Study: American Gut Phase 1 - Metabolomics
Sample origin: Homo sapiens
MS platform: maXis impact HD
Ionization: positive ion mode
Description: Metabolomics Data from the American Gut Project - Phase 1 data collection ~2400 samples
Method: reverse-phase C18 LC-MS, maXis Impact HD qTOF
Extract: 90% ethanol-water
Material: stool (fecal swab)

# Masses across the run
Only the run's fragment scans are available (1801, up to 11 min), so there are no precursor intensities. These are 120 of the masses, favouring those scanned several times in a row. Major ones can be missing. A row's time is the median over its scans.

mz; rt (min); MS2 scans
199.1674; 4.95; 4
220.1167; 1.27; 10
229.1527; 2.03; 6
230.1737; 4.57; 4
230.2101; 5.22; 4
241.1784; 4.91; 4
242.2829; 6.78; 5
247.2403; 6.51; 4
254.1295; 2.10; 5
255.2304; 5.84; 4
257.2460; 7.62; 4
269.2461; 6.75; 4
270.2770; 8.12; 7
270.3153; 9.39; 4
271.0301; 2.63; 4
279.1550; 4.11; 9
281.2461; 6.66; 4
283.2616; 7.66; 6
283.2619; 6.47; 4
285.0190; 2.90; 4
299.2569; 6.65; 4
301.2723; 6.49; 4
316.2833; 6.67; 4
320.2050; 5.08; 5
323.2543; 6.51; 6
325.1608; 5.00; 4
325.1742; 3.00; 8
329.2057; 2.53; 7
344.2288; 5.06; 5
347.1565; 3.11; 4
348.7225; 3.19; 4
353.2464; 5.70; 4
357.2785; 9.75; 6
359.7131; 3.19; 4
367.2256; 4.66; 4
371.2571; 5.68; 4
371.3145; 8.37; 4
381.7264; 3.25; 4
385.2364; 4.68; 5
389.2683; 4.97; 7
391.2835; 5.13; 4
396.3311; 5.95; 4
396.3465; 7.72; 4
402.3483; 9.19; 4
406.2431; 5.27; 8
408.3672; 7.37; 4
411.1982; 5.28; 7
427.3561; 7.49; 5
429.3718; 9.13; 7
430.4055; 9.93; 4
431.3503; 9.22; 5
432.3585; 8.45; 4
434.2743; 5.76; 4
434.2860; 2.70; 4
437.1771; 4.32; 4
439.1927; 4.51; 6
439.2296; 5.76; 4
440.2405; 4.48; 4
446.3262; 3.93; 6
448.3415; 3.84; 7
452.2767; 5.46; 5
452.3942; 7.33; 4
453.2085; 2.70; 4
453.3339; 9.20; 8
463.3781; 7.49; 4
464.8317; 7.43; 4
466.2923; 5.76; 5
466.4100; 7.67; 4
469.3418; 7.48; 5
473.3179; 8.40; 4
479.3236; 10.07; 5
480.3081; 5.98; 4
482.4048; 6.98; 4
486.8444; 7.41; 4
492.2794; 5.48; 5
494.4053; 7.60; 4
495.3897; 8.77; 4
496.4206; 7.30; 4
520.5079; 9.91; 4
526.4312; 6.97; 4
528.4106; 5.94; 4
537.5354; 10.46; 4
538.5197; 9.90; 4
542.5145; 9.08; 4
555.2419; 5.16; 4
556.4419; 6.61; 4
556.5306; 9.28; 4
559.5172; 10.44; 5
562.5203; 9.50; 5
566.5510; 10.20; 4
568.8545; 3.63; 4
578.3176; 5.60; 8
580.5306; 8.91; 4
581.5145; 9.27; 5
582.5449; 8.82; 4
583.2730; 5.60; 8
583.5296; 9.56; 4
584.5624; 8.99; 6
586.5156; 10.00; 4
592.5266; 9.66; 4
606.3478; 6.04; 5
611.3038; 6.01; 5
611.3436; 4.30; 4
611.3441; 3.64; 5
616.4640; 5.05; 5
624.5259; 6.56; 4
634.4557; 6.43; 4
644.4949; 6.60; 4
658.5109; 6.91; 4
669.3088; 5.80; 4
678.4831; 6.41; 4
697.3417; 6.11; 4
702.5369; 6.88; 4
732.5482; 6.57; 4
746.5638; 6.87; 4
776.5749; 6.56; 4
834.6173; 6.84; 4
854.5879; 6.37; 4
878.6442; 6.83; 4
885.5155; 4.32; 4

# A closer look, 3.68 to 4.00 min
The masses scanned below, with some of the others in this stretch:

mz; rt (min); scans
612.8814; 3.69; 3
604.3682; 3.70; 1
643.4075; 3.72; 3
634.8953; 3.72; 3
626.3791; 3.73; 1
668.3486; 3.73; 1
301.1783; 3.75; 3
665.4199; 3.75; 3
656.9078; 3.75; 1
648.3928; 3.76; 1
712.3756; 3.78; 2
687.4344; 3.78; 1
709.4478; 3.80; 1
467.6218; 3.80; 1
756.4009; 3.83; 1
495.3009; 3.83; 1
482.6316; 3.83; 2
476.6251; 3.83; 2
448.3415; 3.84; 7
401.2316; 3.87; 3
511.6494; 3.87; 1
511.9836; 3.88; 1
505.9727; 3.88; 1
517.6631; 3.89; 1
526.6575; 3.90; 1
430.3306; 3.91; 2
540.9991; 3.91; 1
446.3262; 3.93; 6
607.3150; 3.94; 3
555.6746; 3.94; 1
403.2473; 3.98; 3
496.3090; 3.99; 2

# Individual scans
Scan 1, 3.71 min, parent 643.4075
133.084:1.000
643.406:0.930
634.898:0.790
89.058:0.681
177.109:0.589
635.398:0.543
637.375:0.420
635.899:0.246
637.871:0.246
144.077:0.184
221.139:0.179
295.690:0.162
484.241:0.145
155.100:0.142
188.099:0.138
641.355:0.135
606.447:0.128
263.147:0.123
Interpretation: Best ion formula, uncertain: C34H59O11+. A better scan would help confirm this.

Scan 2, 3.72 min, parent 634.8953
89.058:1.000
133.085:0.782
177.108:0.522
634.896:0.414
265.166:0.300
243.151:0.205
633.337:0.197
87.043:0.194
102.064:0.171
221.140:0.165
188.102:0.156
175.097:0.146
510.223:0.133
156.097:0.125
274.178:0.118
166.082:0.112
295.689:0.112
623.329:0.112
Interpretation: Small ions: 89.058 C4H9O2+, 87.043 C4H7O2+. Possible markers: 89.058 (polyethylene glycol unit).

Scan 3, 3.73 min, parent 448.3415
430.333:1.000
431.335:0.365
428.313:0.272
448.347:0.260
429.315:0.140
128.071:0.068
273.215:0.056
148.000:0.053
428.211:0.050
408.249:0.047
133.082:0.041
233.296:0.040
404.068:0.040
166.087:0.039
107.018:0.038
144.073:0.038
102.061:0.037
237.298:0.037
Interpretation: The ion is C27H46NO4+. A better scan would help confirm this.

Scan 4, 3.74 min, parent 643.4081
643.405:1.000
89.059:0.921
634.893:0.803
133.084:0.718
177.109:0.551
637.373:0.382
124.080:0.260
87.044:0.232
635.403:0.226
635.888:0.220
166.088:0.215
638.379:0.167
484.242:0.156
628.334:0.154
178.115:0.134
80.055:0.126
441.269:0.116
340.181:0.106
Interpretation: Best ion formula, uncertain: C34H59O11+. A better scan would help confirm this.

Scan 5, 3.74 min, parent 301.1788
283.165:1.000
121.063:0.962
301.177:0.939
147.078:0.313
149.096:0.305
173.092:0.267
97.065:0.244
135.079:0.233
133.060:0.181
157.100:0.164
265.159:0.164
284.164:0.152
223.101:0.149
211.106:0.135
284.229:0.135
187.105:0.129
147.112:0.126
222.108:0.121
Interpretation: The ion is C19H25O3+. Confidence 1.00. Class: Steroids and steroid derivatives.
Peaks:
  97.065 C6H9O+
  121.063 C8H9O+
  135.079 C9H11O+
  147.078 C10H11O+
  149.096 C10H13O+
  157.100 C12H13+
  265.159 C19H21O+ loss of 2 H2O
  283.165 C19H23O2+ loss of H2O
  301.177 C19H25O3+ (precursor)

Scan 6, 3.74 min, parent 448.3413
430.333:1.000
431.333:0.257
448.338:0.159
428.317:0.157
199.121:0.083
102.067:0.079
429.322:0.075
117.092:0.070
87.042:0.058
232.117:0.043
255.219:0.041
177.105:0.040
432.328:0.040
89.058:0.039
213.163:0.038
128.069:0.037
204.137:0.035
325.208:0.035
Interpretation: The ion is C27H46NO4+.

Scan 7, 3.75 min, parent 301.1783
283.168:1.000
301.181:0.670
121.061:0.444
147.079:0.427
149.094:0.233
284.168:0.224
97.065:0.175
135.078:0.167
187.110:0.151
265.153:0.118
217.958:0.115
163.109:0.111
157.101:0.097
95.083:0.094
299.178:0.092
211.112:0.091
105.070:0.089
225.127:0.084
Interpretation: Losses from the precursor: H2O to 283.168.

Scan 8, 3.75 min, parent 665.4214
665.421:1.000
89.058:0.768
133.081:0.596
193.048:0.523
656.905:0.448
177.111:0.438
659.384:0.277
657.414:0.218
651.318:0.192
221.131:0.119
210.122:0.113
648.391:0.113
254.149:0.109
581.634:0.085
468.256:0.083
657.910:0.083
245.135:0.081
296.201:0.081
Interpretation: Best ion formula, uncertain: C32H66KO11+. A better scan would help confirm this.

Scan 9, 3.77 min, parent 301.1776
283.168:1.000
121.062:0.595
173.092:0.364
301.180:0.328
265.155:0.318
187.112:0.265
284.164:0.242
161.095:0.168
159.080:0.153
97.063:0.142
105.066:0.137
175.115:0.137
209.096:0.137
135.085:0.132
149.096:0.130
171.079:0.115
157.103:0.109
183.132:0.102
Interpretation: The ion is C19H25O3+. Confidence 0.97.
Candidates for C19H24O3 [M+H]+, with the chance of each:
  CC12C=CC(=O)C=C1CCC1C2C(O)CC2(C)C(=O)CCC12: 0.08
  adrenosterone, CC12CC(=O)C3C(CCC4=CC(=O)CCC43C)C1CCC2=O: 0.07
  9alpha-hydroxyandrosta-1,4-diene-3,17-dione, CC12CCC3(O)C(CCC4=CC(=O)C=CC43C)C1CCC2=O: 0.06
  none of these: 0.79
Peaks:
  97.063 C6H9O+
  121.062 C8H9O+
  149.096 C10H13O+
  159.080 C11H11O+
  161.095 C11H13O+
  171.079 C12H11O+
  187.112 C13H15O+
  265.155 C19H21O+ loss of 2 H2O
  283.168 C19H23O2+ loss of H2O
  301.180 C19H25O3+ (precursor)

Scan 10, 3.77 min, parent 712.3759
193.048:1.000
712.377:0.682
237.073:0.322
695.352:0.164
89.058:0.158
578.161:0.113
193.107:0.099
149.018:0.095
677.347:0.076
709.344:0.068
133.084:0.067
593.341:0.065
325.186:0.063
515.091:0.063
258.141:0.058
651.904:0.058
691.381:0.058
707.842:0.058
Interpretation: Best ion formula, uncertain: C32H58NO16+. A better scan would help confirm this. Confidence 0.73.
Peaks:
  89.058 C4H9O2+
  133.084 C6H13O3+
  193.048 C10H9O4+
  237.073 C12H13O5+
  593.341 C29H53O12+

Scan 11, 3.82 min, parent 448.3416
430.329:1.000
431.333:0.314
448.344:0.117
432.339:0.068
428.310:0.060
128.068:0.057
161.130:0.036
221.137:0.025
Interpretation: The ion is C27H46NO4+. Confidence 1.00. Class: Steroids and steroid derivatives.
Peaks:
  128.068 C6H10NO2+
  430.329 C27H44NO3+ loss of H2O

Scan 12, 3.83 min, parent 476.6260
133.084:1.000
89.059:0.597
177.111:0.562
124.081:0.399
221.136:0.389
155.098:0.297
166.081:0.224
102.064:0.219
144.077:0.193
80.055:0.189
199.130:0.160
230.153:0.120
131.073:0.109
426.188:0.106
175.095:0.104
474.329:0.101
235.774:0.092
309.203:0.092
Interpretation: Small ions: 102.064 C3H8N3O+, 89.059 C4H9O2+. Possible markers: 89.059 (polyethylene glycol unit).

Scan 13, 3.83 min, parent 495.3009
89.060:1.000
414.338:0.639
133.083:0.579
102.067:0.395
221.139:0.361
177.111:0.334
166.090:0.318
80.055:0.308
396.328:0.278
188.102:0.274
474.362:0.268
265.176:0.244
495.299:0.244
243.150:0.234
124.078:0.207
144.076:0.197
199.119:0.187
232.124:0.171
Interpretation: Best ion formula, uncertain: C29H44NaO5+. This ion alone may not settle the call.

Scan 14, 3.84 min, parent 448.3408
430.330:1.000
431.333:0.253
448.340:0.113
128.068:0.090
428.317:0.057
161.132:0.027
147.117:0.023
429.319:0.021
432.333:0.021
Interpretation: The ion is C27H46NO4+. Confidence 1.00. Class: Steroids and steroid derivatives.
Peaks:
  128.068 C6H10NO2+
  430.330 C27H44NO3+ loss of H2O
  448.340 C27H46NO4+ (precursor)

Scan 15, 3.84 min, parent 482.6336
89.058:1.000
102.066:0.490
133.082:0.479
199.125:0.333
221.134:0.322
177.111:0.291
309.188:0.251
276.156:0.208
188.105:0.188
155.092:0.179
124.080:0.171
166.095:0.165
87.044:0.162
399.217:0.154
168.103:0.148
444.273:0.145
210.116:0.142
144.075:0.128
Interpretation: Small ions: 89.058 C4H9O2+, 87.044 C4H7O2+. Possible markers: 89.058 (polyethylene glycol unit).

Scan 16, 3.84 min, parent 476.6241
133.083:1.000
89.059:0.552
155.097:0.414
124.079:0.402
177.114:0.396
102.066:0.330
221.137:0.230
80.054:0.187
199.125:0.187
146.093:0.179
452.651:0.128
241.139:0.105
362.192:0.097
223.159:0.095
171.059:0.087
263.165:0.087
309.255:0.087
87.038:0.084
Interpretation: Small ions: 89.059 C4H9O2+. Possible markers: 89.059 (polyethylene glycol unit).

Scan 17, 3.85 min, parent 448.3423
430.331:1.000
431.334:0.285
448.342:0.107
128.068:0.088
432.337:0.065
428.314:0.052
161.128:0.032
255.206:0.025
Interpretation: The ion is C27H46NO4+. Confidence 1.00.
Peaks:
  128.068 C6H10NO2+
  430.331 C27H44NO3+ loss of H2O
  448.342 C27H46NO4+ (precursor)

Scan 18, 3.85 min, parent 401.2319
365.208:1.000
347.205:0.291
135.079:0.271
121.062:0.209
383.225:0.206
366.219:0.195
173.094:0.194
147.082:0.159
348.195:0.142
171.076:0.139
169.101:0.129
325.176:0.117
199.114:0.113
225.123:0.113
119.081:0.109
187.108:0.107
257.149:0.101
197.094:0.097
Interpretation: Best ion formula, uncertain: C24H33O5+. Confidence 0.79.
Candidates for C24H32O5 [M+H]+, with the chance of each:
  LucidoneB, CC(=O)C1CC(=O)C2(C)C3=C(C(=O)CC12C)C1(C)CCC(=O)C(C)(C)C1CC3O: 0.14
  CC(CCC(=O)O)C1CCC2C3C(=O)C=C4CC(=O)CCC4(C)C3CC(=O)C12C: 0.13
  3,7,12-Trioxochol-4-en-24-oic Acid, CC(CCC(=O)O)C1CCC2C3C(=O)CC4=CC(=O)CCC4(C)C3CC(=O)C12C: 0.11
  none of these: 0.62
Peaks:
  121.062 C8H9O+
  135.079 C9H11O+
  169.101 C13H13+
  173.094 C12H13O+
  187.108 C13H15O+
  197.094 C14H13O+
  225.123 C16H17O+
  257.149 C17H21O2+
  325.176 C21H25O3+ loss of C3H8O2
  365.208 C24H29O3+ loss of 2 H2O

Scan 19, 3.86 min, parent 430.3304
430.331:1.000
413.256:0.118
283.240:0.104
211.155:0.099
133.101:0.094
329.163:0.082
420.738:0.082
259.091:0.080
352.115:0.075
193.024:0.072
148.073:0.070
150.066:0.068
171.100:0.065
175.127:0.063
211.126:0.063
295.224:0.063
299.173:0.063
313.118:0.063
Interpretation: Best ion formula, uncertain: C27H44NO3+. A better scan would help confirm this.

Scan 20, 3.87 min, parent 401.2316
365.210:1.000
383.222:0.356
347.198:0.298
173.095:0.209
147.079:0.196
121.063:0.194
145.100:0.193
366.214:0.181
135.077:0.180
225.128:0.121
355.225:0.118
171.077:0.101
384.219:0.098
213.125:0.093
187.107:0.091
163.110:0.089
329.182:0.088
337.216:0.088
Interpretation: C24H33O5+; most likely C24H32O5 as [M+H]+. No structure assigned. Confidence 0.94.
Peaks:
  121.063 C8H9O+
  145.100 C11H13+
  147.079 C10H11O+
  163.110 C11H15O+
  173.095 C12H13O+
  213.125 C15H17O+
  225.128 C16H17O+
  337.216 C23H29O2+ loss of CH2O2 + H2O
  347.198 C24H27O2+ loss of 3 H2O
  355.225 C23H31O3+ loss of CH2O2
  365.210 C24H29O3+ loss of 2 H2O
  383.222 C24H31O4+ loss of H2O

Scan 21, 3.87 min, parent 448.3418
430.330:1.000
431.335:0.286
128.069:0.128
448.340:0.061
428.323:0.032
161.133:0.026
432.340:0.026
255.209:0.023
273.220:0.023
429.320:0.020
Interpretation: The ion is C27H46NO4+. Confidence 1.00.
Peaks:
  128.069 C6H10NO2+
  430.330 C27H44NO3+ loss of H2O
  448.340 C27H46NO4+ (precursor)

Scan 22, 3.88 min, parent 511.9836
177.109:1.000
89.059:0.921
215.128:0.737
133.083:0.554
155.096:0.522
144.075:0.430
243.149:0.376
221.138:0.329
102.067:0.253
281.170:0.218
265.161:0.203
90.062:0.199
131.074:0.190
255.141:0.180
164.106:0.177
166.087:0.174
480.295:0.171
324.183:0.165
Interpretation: Small ions: 89.059 C4H9O2+. Possible markers: 89.059 (polyethylene glycol unit).

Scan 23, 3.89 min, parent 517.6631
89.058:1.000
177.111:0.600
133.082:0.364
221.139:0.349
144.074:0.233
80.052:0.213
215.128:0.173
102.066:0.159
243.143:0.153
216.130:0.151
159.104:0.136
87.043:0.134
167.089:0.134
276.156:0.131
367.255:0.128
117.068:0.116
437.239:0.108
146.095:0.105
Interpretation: Small ions: 89.058 C4H9O2+, 87.043 C4H7O2+. Possible markers: 89.058 (polyethylene glycol unit).

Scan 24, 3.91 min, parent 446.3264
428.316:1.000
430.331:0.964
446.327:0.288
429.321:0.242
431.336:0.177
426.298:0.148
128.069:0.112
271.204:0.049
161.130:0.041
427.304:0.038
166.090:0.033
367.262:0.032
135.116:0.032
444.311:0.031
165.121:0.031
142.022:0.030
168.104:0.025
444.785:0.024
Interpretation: The ion is C27H44NO4+. Confidence 0.99. Class: Steroids and steroid derivatives.
Peaks:
  128.069 C6H10NO2+
  161.130 C12H17+
  271.204 C19H27O+
  428.316 C27H42NO3+ loss of H2O
  446.327 C27H44NO4+ (precursor)

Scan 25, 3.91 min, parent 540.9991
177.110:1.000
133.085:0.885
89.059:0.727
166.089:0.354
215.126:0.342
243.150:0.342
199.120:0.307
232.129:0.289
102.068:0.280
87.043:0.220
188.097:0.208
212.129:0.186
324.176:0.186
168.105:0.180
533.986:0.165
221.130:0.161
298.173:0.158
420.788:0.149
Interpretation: Small ions: 89.059 C4H9O2+, 87.043 C4H7O2+. Possible markers: 89.059 (polyethylene glycol unit).

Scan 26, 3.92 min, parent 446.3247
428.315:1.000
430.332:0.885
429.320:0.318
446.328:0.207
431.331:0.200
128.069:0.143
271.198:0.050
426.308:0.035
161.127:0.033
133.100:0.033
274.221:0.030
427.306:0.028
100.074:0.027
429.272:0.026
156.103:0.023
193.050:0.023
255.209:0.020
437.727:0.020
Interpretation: The ion is C27H44NO4+.

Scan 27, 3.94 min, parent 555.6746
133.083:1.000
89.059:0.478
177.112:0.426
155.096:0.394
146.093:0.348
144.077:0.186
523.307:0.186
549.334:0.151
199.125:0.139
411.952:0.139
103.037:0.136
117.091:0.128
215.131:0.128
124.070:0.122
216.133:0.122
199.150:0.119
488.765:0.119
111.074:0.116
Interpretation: Small ions: 103.037 C4H7O3+, 89.059 C4H9O2+. Possible markers: 89.059 (polyethylene glycol unit).

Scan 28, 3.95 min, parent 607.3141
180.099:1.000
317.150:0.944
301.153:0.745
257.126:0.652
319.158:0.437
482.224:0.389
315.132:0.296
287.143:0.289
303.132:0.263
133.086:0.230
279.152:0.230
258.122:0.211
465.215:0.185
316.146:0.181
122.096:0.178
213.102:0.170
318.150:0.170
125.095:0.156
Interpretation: Best ion formula, uncertain: C33H43N4O7+. A better scan would help confirm this. Confidence 0.82.
Candidates for C33H42N4O7 [M+H]+, with the chance of each:
  CCC1=C(C)C(Cc2[nH]c(CC34NC(C=C5NC(=O)C(C)C5CC)=C(C)C3(CCC(=O)O)O4)c(CCC(=O)O)c2C)=NC1=O: 0.10
  C=CC1=C(C)C(Cc2[nH]c(Cc3[nH]c(C=C4NC(=O)C(C)C4CC)c(C)c3CCC(=O)O)c(CCC(=O)O)c2C)N2OC12O: 0.05
  C=CC1=C(C)C(Cc2[nH]c(Cc3[nH]c(C=C4NC(=O)C(C)C4CC)c(C)c3CC(O)C(=O)O)c(CCC(=O)O)c2C)NC1=O: 0.04
  CCC1C(=Cc2[nH]c(Cc3[nH]c(CC4NC(=O)C(C=CO)=C4C)c(C)c3CCC(=O)O)c(CCC(=O)O)c2C)NC(=O)C1C: 0.03
  CC=C1C(=O)NC(Cc2[nH]c(Cc3[nH]c(C=C4NC(=O)C(C)C4CC)c(C)c3CCC(=O)O)c(CCC(=O)O)c2C)C1=CO: 0.03
  none of these: 0.75
Peaks:
  122.096 C8H12N+
  125.095 C8H13O+
  180.099 C10H14NO2+
  213.102 C13H13N2O+
  257.126 C15H17N2O2+
  279.152 C11H23N2O6+
  287.143 C21H19O+
  316.146 C13H22N3O6+
  319.158 C12H23N4O6+
  465.215 C30H29N2O3+

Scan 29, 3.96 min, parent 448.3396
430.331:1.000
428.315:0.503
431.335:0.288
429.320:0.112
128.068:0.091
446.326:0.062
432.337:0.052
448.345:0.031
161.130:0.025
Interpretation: The ion is C27H46NO4+. Confidence 1.00.
Peaks:
  128.068 C6H10NO2+
  430.331 C27H44NO3+ loss of H2O

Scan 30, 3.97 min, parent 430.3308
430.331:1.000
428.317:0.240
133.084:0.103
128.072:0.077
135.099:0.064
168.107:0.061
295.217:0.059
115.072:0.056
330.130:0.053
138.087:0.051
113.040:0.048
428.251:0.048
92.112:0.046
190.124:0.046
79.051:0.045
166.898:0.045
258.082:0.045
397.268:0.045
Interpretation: Best ion formula, uncertain: C27H44NO3+. A better scan would help confirm this.

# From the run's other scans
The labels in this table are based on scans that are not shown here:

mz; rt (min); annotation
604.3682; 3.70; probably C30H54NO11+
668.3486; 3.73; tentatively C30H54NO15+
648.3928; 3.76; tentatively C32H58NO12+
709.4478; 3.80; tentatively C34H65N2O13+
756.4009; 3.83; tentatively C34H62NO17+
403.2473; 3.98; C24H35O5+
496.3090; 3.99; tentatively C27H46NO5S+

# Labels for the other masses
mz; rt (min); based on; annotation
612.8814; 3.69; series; probably an ethoxylated polymer, in a series with steps of C2H4O
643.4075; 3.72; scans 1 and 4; tentatively C34H59O11+, in a PEG-type series, so probably a contaminant
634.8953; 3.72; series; probably an ethoxylated polymer, in a series with steps of C2H4O
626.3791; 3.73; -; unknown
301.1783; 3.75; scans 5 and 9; C19H25O3+
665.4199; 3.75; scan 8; tentatively C32H66KO11+
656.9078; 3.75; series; probably an ethoxylated polymer, in a series with steps of C2H4O
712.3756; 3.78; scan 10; tentatively C32H58NO16+
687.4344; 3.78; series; probably an ethoxylated polymer, in a series with steps of C2H4O
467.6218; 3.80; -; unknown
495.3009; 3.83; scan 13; tentatively C29H44NaO5+
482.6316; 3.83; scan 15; unknown
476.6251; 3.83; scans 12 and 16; unknown
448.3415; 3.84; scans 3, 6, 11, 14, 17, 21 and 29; probably C27H46NO4+
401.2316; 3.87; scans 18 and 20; probably C24H32O5 [M+H]+
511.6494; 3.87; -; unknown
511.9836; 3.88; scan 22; unknown
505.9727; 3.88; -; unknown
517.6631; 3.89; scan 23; unknown
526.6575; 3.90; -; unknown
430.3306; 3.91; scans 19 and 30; tentatively C27H44NO3+
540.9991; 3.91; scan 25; unknown
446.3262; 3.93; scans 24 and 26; C27H44NO4+
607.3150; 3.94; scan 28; tentatively C33H43N4O7+
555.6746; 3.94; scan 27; unknown